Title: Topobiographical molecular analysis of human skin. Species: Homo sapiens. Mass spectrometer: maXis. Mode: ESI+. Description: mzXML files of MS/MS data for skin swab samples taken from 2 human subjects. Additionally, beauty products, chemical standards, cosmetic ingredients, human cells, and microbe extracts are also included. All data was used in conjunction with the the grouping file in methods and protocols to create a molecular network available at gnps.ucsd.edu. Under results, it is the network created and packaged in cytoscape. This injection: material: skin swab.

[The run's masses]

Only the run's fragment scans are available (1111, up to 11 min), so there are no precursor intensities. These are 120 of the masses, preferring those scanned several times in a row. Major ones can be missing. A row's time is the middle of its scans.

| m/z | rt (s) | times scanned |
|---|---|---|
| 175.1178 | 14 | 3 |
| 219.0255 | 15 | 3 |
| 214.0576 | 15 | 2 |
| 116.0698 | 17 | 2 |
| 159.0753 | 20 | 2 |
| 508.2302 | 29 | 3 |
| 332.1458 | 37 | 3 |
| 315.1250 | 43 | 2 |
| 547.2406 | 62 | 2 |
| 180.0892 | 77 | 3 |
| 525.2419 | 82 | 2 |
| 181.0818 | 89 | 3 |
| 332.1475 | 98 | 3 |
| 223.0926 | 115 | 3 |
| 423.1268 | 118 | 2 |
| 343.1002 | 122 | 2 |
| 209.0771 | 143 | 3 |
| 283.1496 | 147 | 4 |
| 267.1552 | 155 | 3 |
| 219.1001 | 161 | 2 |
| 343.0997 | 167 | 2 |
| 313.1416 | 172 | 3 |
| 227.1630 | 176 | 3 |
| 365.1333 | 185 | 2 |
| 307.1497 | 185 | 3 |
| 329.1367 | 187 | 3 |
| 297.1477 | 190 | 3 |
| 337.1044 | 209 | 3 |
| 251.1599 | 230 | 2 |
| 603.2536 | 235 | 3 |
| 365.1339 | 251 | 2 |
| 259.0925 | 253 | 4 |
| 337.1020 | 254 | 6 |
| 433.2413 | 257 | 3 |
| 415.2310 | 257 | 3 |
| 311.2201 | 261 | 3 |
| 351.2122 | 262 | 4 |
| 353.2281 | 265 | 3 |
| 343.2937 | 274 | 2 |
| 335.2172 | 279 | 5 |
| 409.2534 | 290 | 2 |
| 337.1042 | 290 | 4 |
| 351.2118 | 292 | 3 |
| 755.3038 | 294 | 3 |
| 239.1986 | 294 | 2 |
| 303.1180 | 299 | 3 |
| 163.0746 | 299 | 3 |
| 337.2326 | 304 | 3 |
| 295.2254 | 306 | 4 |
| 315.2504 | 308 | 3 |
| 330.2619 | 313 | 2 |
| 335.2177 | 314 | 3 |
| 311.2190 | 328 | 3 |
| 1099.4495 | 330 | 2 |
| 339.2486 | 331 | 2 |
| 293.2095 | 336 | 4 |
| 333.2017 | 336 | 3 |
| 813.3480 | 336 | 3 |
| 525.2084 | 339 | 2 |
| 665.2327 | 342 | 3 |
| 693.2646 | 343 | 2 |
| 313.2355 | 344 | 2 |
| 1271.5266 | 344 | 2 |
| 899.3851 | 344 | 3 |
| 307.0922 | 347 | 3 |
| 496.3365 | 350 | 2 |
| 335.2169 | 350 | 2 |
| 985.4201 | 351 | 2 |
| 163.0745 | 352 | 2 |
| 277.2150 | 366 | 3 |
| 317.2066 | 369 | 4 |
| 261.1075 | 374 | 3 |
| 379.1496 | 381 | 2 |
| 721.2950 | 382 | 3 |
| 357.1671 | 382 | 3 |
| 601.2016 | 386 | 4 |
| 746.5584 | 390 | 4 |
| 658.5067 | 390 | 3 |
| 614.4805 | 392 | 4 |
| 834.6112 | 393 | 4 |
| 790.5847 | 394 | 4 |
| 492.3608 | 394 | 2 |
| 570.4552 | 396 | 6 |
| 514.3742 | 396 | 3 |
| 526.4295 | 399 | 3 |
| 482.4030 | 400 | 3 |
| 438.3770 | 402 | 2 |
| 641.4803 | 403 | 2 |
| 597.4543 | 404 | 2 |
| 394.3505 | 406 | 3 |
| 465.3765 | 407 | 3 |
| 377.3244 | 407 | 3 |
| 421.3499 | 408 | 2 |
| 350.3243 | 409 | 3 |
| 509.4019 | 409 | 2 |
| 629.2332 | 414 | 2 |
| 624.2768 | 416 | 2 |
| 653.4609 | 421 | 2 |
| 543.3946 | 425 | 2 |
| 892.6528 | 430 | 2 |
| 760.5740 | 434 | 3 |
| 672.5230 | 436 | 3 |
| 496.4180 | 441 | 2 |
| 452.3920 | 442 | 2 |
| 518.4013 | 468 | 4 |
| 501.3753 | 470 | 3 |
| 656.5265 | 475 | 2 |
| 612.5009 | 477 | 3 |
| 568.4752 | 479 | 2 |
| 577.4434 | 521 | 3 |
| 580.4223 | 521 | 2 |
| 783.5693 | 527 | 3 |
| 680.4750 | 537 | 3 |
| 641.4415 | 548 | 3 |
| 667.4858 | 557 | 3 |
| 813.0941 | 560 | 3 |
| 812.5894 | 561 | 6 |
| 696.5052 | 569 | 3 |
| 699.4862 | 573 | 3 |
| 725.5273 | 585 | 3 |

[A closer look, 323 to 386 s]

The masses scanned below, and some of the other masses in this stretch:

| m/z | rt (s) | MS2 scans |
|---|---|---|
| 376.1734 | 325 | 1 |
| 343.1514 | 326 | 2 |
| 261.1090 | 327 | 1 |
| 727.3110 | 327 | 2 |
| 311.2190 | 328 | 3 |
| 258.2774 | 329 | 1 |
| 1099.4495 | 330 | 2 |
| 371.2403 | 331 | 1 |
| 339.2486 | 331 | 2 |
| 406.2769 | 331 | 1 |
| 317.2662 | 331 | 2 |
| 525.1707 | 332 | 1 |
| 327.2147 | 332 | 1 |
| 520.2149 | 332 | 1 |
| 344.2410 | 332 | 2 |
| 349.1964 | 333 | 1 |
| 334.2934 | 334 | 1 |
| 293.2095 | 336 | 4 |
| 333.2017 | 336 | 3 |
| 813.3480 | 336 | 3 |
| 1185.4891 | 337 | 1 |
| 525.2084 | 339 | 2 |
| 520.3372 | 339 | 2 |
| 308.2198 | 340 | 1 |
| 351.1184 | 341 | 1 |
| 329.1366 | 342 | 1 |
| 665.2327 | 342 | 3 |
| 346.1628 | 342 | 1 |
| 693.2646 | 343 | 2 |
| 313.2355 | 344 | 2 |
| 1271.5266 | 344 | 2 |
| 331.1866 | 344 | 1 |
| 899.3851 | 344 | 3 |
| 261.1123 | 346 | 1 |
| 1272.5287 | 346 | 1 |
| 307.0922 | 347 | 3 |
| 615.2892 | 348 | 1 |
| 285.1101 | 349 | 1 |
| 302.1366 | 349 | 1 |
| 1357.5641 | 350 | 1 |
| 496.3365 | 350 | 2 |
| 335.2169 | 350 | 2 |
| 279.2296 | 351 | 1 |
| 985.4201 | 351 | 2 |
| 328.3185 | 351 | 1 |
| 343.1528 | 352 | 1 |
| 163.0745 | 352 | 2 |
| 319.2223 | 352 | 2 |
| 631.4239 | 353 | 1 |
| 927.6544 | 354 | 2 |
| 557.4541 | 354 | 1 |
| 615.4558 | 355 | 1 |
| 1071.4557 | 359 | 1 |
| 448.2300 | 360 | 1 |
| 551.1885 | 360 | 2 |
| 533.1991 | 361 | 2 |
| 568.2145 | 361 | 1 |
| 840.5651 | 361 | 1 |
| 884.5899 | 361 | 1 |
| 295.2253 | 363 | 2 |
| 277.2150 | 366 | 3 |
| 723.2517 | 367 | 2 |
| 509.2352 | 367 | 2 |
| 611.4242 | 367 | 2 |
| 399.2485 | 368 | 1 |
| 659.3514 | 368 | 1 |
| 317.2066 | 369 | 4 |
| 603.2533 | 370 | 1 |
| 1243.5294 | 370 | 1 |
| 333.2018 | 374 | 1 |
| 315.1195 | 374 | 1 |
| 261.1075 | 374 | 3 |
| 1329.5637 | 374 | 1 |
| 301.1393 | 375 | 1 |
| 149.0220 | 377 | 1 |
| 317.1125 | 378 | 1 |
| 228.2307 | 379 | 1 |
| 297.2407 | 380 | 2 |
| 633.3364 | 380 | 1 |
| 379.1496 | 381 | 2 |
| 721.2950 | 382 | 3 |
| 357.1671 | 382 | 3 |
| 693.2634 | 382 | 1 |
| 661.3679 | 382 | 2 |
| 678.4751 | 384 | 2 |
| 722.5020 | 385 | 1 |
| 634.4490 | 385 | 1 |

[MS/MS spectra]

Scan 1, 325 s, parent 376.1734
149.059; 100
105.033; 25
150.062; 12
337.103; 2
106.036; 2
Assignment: Likely Triethylene glycol dibenzoate, O=C(OCCOCCOCCOC(=O)c1ccccc1)c1ccccc1 (C20H22O6, [M+NH4]+). Class: Benzene and substituted derivatives. A better scan would help confirm this.
Fragment ions: 105.033 C7H5O+ benzoyl; 149.059 C9H9O2+ (piece *CCOC(=O)c1ccccc1)
Chance of each structure for C20H22O6 [M+NH4]+: Triethylene glycol dibenzoate, O=C(OCCOCCOCCOC(=O)c1ccccc1)c1ccccc1 83%; other 17%

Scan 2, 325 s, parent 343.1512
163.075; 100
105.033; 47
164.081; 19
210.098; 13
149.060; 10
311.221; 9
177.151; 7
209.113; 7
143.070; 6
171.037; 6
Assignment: Tentatively Di(propylene glycol) dibenzoate, CC(COCC(C)OC(=O)c1ccccc1)OC(=O)c1ccccc1 (C20H22O5, [M+H]+).
Fragment ions: 105.033 C7H5O+; 143.070 C7H11O3+; 149.060 C9H9O2+; 163.075 C10H11O2+
Chance of each structure for C20H22O5 [M+H]+: Di(propylene glycol) dibenzoate, CC(COCC(C)OC(=O)c1ccccc1)OC(=O)c1ccccc1 52%; 2-(2-benzoyloxypropoxy)propyl benzoate, CC(COC(=O)c1ccccc1)OCC(C)OC(=O)c1ccccc1 7%; 3-(3-benzoyloxypropoxy)propyl benzoate, O=C(OCCCOCCCOC(=O)c1ccccc1)c1ccccc1 6%; other 35%

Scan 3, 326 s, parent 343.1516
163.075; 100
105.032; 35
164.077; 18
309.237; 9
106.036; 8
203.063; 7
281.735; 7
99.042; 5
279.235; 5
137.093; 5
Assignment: Tentatively Di(propylene glycol) dibenzoate, CC(COCC(C)OC(=O)c1ccccc1)OC(=O)c1ccccc1 (C20H22O5, [M+H]+).
Fragment ions: 99.042 C5H7O2+; 105.032 C7H5O+; 163.075 C10H11O2+
Chance of each structure for C20H22O5 [M+H]+: Di(propylene glycol) dibenzoate, CC(COCC(C)OC(=O)c1ccccc1)OC(=O)c1ccccc1 52%; 2-(2-benzoyloxypropoxy)propyl benzoate, CC(COC(=O)c1ccccc1)OCC(C)OC(=O)c1ccccc1 8%; 3-(3-benzoyloxypropoxy)propyl benzoate, O=C(OCCCOCCCOC(=O)c1ccccc1)c1ccccc1 5%; other 35%

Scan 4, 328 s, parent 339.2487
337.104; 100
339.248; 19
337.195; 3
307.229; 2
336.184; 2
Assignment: Best ion formula, uncertain: C18H36NaO4+. A better scan would help confirm this. Some main peaks are unassigned, so the spectrum may be mixed.

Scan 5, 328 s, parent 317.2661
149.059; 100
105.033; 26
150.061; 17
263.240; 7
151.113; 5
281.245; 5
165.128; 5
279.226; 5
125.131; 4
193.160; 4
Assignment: Best ion formula, uncertain: C18H37O4+. A better scan would help confirm this.

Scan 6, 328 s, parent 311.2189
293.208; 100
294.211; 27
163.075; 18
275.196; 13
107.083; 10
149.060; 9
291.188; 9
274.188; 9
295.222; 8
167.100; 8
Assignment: Best ion formula, uncertain: C18H31O4+. A better scan would help confirm this.
Fragment ions: 107.083 C8H11+; 149.060 C9H9O2+; 163.075 C10H11O2+; 275.196 C18H27O2+; 293.208 C18H29O3+

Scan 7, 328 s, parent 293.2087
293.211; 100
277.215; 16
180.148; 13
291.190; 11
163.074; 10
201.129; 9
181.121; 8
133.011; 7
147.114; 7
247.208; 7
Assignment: Composition C18H29O3+; not identified further. A better scan would help confirm this.

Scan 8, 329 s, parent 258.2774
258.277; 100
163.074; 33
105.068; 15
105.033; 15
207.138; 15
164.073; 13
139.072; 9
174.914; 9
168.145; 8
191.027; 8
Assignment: Best ion formula, uncertain: C16H36NO+. A better scan would help confirm this.

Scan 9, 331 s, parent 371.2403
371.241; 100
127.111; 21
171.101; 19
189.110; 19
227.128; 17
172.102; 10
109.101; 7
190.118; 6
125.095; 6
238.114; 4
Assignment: Best ion formula, uncertain: C20H35O6+. A better scan would help confirm this.
Fragment ions: 109.101 C8H13+; 125.095 C8H13O+; 127.111 C8H15O+; 171.101 C9H15O3+; 189.110 C9H17O4+; 227.128 C12H19O4+; 371.241 C20H35O6+ precursor

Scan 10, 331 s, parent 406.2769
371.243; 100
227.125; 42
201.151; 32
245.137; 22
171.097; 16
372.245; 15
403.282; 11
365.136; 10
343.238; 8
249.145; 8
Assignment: Composition C20H40NO7+; not identified further. A better scan would help confirm this.
Fragment ions: 245.137 C12H21O5+; 371.243 C20H35O6+

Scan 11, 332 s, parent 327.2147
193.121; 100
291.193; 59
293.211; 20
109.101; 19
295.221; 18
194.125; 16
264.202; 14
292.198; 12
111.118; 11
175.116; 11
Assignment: Best ion formula, uncertain: C18H31O5+. Another ion of the same compound would help confirm this.
Fragment ions: 109.101 C8H13+; 111.118 C8H15+; 193.121 C12H17O2+; 291.193 C18H27O3+

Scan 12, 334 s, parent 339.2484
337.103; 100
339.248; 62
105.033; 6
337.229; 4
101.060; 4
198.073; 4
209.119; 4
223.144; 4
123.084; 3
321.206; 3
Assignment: Best ion formula, uncertain: C18H36NaO4+. A better scan would help confirm this.

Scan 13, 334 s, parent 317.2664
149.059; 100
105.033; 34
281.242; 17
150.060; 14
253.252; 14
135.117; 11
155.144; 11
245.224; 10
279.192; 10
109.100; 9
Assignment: Best ion formula, uncertain: C18H37O4+.

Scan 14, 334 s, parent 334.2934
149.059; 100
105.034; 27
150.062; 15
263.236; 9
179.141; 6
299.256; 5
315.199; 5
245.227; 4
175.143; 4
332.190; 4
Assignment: Best ion formula, uncertain: C18H40NO4+. A better scan would help confirm this.

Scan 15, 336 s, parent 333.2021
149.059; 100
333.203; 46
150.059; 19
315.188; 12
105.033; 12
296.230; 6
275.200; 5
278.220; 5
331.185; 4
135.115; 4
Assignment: Best ion formula, uncertain: C20H29O4+. A better scan would help confirm this.
Fragment ions: 105.033 C7H5O+; 149.059 C9H9O2+; 275.200 C18H27O2+; 333.203 C20H29O4+ precursor

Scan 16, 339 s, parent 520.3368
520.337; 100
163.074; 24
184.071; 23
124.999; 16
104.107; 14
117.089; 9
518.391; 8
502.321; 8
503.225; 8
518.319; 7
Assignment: Best ion formula, uncertain: C26H51NO7P+. A better scan would help confirm this.
Fragment ions: 104.107 C5H14NO+; 117.089 C6H13O2+; 124.999 C2H6O4P+; 163.074 C10H11O2+; 184.071 C5H15NO4P+; 502.321 C26H49NO6P+; 520.337 C26H51NO7P+ precursor

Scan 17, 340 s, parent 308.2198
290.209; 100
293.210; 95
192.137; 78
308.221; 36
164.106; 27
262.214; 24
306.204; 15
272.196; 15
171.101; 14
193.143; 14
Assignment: Best ion formula, uncertain: C18H30NO3+. A better scan would help confirm this.
Fragment ions: 164.106 C10H14NO+; 171.101 C9H15O3+; 192.137 C12H18NO+; 262.214 C17H28NO+; 272.196 C18H26NO+; 290.209 C18H28NO2+; 308.221 C18H30NO3+ precursor

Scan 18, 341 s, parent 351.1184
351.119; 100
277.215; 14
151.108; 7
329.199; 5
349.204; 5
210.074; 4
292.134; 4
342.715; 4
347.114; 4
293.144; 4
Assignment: Best ion formula, uncertain: C19H20NaO5+. Another ion of the same compound would help confirm this.

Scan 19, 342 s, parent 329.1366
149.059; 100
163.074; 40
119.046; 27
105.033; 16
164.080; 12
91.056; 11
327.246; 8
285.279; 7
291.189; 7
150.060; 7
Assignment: Best ion formula, uncertain: C19H21O5+. A better scan would help confirm this.
Fragment ions: 105.033 C7H5O+; 149.059 C9H9O2+; 163.074 C10H11O2+

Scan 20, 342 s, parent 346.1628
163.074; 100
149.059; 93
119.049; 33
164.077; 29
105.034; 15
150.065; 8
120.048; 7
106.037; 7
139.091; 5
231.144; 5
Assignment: C19H24NO5+; most likely C19H20O5 as [M+NH4]+. No structure assigned.
Fragment ions: 105.034 C7H5O+; 119.049 C8H7O+; 149.059 C9H9O2+; 163.074 C10H11O2+
Chance of each structure for C19H20O5 [M+NH4]+: 2-(2-benzoyloxyethoxy)ethyl 4-methylbenzoate, Cc1ccc(C(=O)OCCOCCOC(=O)c2ccccc2)cc1 40%; other 60%

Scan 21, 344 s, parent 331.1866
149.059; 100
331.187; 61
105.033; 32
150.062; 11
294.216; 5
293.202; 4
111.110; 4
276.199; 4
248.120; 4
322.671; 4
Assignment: Tentatively 2-(2-heptoxyethoxy)ethyl benzoate, CCCCCCCOCCOCCOC(=O)c1ccccc1 (C18H28O4, [M+Na]+).
Fragment ions: 105.033 C7H5O+; 149.059 C9H9O2+; 331.187 C18H28NaO4+ precursor
Chance of each structure for C18H28O4 [M+Na]+: 2-(2-heptoxyethoxy)ethyl benzoate, CCCCCCCOCCOCCOC(=O)c1ccccc1 53%; other 47%

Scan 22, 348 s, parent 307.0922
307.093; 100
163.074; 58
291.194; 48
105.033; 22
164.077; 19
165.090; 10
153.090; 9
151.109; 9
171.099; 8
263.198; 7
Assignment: Best ion formula, uncertain: C17H16NaO4+. Another ion of the same compound would help confirm this.

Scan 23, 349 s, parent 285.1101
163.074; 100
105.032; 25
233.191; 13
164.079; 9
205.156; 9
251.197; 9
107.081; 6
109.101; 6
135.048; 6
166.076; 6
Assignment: C17H17O4+; most likely C17H16O4 as [M+H]+. No structure assigned. Class: Benzene and substituted derivatives.
Fragment ions: 105.032 C7H5O+; 163.074 C10H11O2+
Chance of each structure for C17H16O4 [M+H]+: CC(COC(=O)c1ccccc1)OC(=O)c1ccccc1 47%; 3-benzoyloxypropyl benzoate, O=C(OCCCOC(=O)c1ccccc1)c1ccccc1 12%; other 41%

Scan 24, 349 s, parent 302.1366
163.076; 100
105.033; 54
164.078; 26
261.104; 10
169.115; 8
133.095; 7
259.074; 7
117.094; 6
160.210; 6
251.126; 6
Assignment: Comes out with scan 23, and together they fit one molecule, C17H16O4, as [M+H]+ there and [M+NH4]+ here. That would make the ion C17H20NO4+.
Fragment ions: 105.033 C7H5O+; 163.076 C10H11O2+
Chance of each structure for C17H16O4 [M+NH4]+: CC(COC(=O)c1ccccc1)OC(=O)c1ccccc1 47%; other 53%

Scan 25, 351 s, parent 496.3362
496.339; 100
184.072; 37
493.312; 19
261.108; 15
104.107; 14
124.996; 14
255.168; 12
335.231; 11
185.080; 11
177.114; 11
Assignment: Best ion formula, uncertain: C24H51NO7P+. A better scan would help confirm this.
Fragment ions: 104.107 C5H14NO+; 184.072 C5H15NO4P+; 185.080 C9H13O4+; 255.168 C11H28O4P+; 335.231 C17H36O4P+; 496.339 C24H51NO7P+ precursor

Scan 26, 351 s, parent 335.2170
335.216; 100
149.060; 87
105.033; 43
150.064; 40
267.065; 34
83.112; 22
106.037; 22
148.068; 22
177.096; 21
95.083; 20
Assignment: Best ion formula, uncertain: C18H32NaO4+. Another ion of the same compound would help confirm this. Some main peaks are unassigned, so the spectrum may be mixed.

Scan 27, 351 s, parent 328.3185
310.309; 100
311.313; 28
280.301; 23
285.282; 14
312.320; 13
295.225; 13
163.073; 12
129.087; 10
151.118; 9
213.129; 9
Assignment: Best ion formula, uncertain: C20H42NO2+.
Fragment ions: 280.301 C19H38N+; 310.309 C20H40NO+

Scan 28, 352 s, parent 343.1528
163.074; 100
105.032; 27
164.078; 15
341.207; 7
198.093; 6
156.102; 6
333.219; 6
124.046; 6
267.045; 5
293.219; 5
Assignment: Tentatively Di(propylene glycol) dibenzoate, CC(COCC(C)OC(=O)c1ccccc1)OC(=O)c1ccccc1 (C20H22O5, [M+H]+).
Fragment ions: 105.032 C7H5O+; 163.074 C10H11O2+
Chance of each structure for C20H22O5 [M+H]+: Di(propylene glycol) dibenzoate, CC(COCC(C)OC(=O)c1ccccc1)OC(=O)c1ccccc1 60%; 2-(2-benzoyloxypropoxy)propyl benzoate, CC(COC(=O)c1ccccc1)OCC(C)OC(=O)c1ccccc1 7%; 3-(3-benzoyloxypropoxy)propyl benzoate, O=C(OCCCOCCCOC(=O)c1ccccc1)c1ccccc1 7%; other 26%

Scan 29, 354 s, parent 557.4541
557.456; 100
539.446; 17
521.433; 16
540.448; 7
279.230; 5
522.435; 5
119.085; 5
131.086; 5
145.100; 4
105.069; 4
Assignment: Best ion formula, uncertain: C36H61O4+.
Fragment ions: 105.069 C8H9+; 119.085 C9H11+; 131.086 C10H11+; 145.100 C11H13+; 279.230 C18H31O2+; 521.433 C36H57O2+; 539.446 C36H59O3+; 557.456 C36H61O4+ precursor

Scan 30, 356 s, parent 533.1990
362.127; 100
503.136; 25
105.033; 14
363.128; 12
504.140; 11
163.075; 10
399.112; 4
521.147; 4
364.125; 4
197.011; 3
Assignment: Best ion formula, uncertain: C26H26FN8O4+. This spectrum alone may not be enough to confirm it.
Chance of each structure for C26H25FN8O4 [M+H]+: C#CCN(Cc1cc2c(=O)[nH]c(C)nc2cc1C)c1ccc(C(=O)NC(CCc2nn[nH]n2)C(=O)O)c(F)c1 43%; other 57%

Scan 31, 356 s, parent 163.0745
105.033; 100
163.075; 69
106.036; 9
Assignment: Best ion formula, uncertain: C10H11O2+. May be an in-source fragment.
Fragment ions: 105.033 C7H5O+; 163.075 C10H11O2+ precursor

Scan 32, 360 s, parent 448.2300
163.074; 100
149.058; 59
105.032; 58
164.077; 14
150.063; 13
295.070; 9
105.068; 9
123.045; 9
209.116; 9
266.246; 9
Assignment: Best ion formula, uncertain: C24H34NO7+. A better scan would help confirm this.
Fragment ions: 105.032 C7H5O+; 105.068 C8H9+; 123.045 C7H7O2+; 149.058 C9H9O2+; 163.074 C10H11O2+; 209.116 C12H17O3+
Chance of each structure for C24H30O7 [M+NH4]+: CC(COCCOCCOCC(C)OC(=O)c1ccccc1)OC(=O)c1ccccc1 27%; other 73%

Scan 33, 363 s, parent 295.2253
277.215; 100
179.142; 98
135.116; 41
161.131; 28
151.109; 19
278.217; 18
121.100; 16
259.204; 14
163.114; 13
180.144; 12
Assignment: Tentatively the lipid FA 18:3;O (C18H30O3, [M+H]+).
Fragment ions: 121.100 C9H13+; 135.116 C10H15+; 151.109 C10H15O+; 161.131 C12H17+; 179.142 C12H19O+; 259.204 C18H27O+; 277.215 C18H29O2+

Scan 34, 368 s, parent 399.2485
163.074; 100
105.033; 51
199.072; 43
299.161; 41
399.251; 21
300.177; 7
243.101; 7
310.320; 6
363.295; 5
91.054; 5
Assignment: Likely Tri(butoxyethyl)phosphate, CCCCOCCOP(=O)(OCCOCCCC)OCCOCCCC (C18H39O7P, [M+H]+). Class: Organic phosphoric acids and derivatives.
Fragment ions: 91.054 C7H7+; 105.033 C7H5O+; 163.074 C10H11O2+; 299.161 C12H28O6P+ (piece *OP(=O)(OCCOCCCC)OCCOCCCC); 399.251 C18H40O7P+ precursor
Chance of each structure for C18H39O7P [M+H]+: Tri(butoxyethyl)phosphate, CCCCOCCOP(=O)(OCCOCCCC)OCCOCCCC 78%; tris[1-(2-methylpropoxy)ethyl] phosphate, CC(C)COC(C)OP(=O)(OC(C)OCC(C)C)OC(C)OCC(C)C 4%; tris[2-(2-methylpropoxy)ethyl] phosphate, CC(C)COCCOP(=O)(OCCOCC(C)C)OCCOCC(C)C 4%; other 14%

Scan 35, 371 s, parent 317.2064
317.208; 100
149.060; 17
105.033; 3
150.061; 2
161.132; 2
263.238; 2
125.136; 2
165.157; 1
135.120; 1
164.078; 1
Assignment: Best ion formula, uncertain: C18H30NaO3+. Another ion of the same compound would help confirm this.
Fragment ions: 105.033 C7H5O+; 149.060 C9H9O2+; 161.132 C12H17+; 317.208 C18H30NaO3+ precursor

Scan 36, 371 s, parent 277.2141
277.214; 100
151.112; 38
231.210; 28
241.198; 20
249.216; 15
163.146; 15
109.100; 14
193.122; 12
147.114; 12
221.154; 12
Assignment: Best ion formula, uncertain: C18H29O2+.
Fragment ions: 109.100 C8H13+; 147.114 C11H15+; 151.112 C10H15O+; 163.146 C12H19+; 193.122 C12H17O2+; 221.154 C14H21O2+; 231.210 C17H27+; 277.214 C18H29O2+ precursor

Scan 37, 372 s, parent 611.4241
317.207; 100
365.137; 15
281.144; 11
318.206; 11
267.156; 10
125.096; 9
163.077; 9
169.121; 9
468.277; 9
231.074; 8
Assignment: Appears at about the same time as scan 33, and the two masses fit one molecule, C18H30O3, as [M+H]+ there and [2M+Na]+ here. The ion is then C36H60NaO6+.
Fragment ions: 125.096 C8H13O+

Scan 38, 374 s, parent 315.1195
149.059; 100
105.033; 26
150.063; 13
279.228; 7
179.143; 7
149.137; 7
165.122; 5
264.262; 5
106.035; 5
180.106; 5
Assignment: Tentatively Diethylene glycol dibenzoate, O=C(OCCOCCOC(=O)c1ccccc1)c1ccccc1 (C18H18O5, [M+H]+).
Fragment ions: 105.033 C7H5O+; 149.059 C9H9O2+
Chance of each structure for C18H18O5 [M+H]+: Diethylene glycol dibenzoate, O=C(OCCOCCOC(=O)c1ccccc1)c1ccccc1 52%; other 48%

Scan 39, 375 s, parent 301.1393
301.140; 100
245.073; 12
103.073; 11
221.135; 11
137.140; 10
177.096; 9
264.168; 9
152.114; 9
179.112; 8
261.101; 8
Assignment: Best ion formula, uncertain: C16H22NaO4+. A better scan would help confirm this.

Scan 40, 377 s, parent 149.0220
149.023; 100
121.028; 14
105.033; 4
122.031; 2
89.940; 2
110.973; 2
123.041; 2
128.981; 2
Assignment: Best ion formula, uncertain: C8H5O3+.
Fragment ions: 105.033 C7H5O+; 121.028 C7H5O2+; 149.023 C8H5O3+ precursor

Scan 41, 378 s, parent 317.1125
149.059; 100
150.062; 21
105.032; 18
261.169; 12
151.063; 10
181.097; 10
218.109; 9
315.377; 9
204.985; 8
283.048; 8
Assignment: C15H22ClO5+; most likely C15H21ClO5 as [M+H]+. No structure assigned. A better scan would help confirm this.
Fragment ions: 105.032 C7H5O+; 149.059 C9H9O2+; 181.097 C8H18ClO2+
Chance of each structure for C15H21ClO5 [M+H]+: 2-[2-[2-(2-chloroethoxy)ethoxy]ethoxy]ethyl benzoate, O=C(OCCOCCOCCOCCCl)c1ccccc1 (in silico) 13%; other 87%

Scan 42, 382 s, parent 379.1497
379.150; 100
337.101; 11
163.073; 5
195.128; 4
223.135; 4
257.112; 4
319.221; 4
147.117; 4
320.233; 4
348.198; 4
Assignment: Best ion formula, uncertain: C21H24NaO5+. Another ion of the same compound would help confirm this.

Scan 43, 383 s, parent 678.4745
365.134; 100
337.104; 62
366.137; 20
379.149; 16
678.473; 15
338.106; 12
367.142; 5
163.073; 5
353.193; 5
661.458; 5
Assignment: Best ion formula, uncertain: C35H68NO11+. A better scan would help confirm this.

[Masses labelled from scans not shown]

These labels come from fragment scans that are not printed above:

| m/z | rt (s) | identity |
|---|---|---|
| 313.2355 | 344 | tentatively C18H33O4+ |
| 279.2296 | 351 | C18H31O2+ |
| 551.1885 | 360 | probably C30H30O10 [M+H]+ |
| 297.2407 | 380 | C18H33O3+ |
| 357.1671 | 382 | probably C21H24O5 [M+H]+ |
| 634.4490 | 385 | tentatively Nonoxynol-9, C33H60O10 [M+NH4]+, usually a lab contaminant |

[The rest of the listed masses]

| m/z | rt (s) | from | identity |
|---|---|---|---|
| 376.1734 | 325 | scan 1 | likely Triethylene glycol dibenzoate, C20H22O6 [M+NH4]+, usually a lab contaminant |
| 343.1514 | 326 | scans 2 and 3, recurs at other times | tentatively Di(propylene glycol) dibenzoate, C20H22O5 [M+H]+, usually a lab contaminant (perhaps background, or a peak's tail) |
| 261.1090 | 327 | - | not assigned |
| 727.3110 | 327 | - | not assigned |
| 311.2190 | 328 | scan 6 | tentatively C18H31O4+ |
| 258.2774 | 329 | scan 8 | tentatively C16H36NO+ |
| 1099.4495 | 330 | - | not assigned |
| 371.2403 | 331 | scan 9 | tentatively C20H35O6+ |
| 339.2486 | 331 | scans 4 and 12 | tentatively C18H36NaO4+ (the spectrum may be mixed) |
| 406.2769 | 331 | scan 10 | probably C20H40NO7+ |
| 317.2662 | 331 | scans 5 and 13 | tentatively C18H37O4+ |
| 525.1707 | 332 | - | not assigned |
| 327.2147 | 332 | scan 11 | tentatively C18H31O5+ |
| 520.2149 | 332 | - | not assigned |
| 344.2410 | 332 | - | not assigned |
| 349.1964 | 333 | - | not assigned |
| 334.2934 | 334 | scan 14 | tentatively C18H40NO4+ |
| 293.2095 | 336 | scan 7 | probably C18H29O3+ |
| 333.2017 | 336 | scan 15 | tentatively C20H29O4+ |
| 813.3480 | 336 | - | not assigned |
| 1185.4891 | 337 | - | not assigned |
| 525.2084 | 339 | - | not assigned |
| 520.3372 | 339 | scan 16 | tentatively C26H51NO7P+ |
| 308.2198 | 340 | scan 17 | tentatively C18H30NO3+ |
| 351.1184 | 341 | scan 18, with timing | probably [M+Na]+ of the molecule that gives 346.1628 (C19H20O5) |
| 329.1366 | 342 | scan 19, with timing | probably [M+H]+ of the molecule that gives 346.1628 (C19H20O5) |
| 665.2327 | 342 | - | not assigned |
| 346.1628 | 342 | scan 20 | probably C19H20O5 [M+NH4]+ |
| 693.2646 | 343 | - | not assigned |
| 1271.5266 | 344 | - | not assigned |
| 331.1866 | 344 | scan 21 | tentatively 2-(2-heptoxyethoxy)ethyl benzoate, C18H28O4 [M+Na]+, usually a lab contaminant |
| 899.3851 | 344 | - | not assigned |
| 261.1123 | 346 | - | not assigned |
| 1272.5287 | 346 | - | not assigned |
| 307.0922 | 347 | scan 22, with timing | probably [M+Na]+ of the molecule that gives 285.1101 (C17H16O4) |
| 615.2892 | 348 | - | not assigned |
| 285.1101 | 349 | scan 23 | probably C17H16O4 [M+H]+ |
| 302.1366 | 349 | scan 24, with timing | probably [M+NH4]+ of the molecule that gives 285.1101 (C17H16O4) |
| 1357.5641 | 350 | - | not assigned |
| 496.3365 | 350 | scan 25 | tentatively C24H51NO7P+ |
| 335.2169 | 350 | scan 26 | tentatively C18H32NaO4+ (the spectrum may be mixed) |
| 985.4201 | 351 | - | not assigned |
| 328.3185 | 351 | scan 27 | tentatively C20H42NO2+ |
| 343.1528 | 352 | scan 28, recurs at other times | tentatively Di(propylene glycol) dibenzoate, C20H22O5 [M+H]+, usually a lab contaminant (perhaps background, or a peak's tail) |
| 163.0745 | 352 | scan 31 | tentatively C10H11O2+ |
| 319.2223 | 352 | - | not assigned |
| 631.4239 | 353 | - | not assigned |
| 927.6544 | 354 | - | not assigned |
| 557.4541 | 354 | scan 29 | tentatively C36H61O4+ |
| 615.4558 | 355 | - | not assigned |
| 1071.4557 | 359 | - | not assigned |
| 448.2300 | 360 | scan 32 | tentatively C24H34NO7+ |
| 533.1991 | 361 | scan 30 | tentatively C26H26FN8O4+ |
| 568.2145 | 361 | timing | probably [M+NH4]+ of the molecule that gives 551.1885 (C30H30O10) |
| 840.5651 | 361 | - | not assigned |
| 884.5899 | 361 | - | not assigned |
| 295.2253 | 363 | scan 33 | tentatively FA 18:3;O, C18H30O3 [M+H]+ |
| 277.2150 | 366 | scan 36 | tentatively C18H29O2+ |
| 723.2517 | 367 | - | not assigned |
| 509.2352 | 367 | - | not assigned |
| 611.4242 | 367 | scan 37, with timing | probably [2M+Na]+ of the molecule that gives 295.2253 (tentatively FA 18:3;O) |
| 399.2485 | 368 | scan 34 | likely Tri(butoxyethyl)phosphate, C18H39O7P [M+H]+, usually a lab contaminant |
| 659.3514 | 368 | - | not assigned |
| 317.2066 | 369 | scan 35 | tentatively C18H30NaO3+ |
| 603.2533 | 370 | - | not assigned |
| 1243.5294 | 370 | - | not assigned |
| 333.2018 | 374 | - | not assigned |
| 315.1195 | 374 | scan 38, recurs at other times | tentatively Diethylene glycol dibenzoate, C18H18O5 [M+H]+, usually a lab contaminant (perhaps background, or a peak's tail) |
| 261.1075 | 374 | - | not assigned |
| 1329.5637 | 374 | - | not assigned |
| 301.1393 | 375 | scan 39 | tentatively C16H22NaO4+ |
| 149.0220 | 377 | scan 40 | tentatively C8H5O3+ |
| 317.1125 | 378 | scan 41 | probably C15H21ClO5 [M+H]+ |
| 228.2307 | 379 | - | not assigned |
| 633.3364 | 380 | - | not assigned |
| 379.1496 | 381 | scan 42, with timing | probably [M+Na]+ of the molecule that gives 357.1671 (C21H24O5) |
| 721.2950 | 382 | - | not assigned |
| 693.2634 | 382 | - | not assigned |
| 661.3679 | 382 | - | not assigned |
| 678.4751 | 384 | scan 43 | tentatively C35H68NO11+, in a PEG-type series, so probably a contaminant |
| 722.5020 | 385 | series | likely a PEG-type polymer or detergent, one of a series with steps of C2H4O |

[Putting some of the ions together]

- At 342 s, 3 masses probably come from one molecule, C19H20O5: 346.1628 [M+NH4]+, 329.1366 [M+H]+ and 351.1184 [M+Na]+.
- At 349 s, 3 masses probably come from one molecule, C17H16O4: 285.1101 [M+H]+, 307.0922 [M+Na]+ and 302.1366 [M+NH4]+.
- At 360 s, 2 masses probably come from one molecule, C30H30O10: 551.1885 [M+H]+ and 568.2145 [M+NH4]+.
- At 363 s, 2 masses probably come from one molecule, tentatively FA 18:3;O (C18H30O3): 295.2253 [M+H]+ and 611.4242 [2M+Na]+.
- At 382 s, 2 masses probably come from one molecule, C21H24O5: 357.1671 [M+H]+ and 379.1496 [M+Na]+.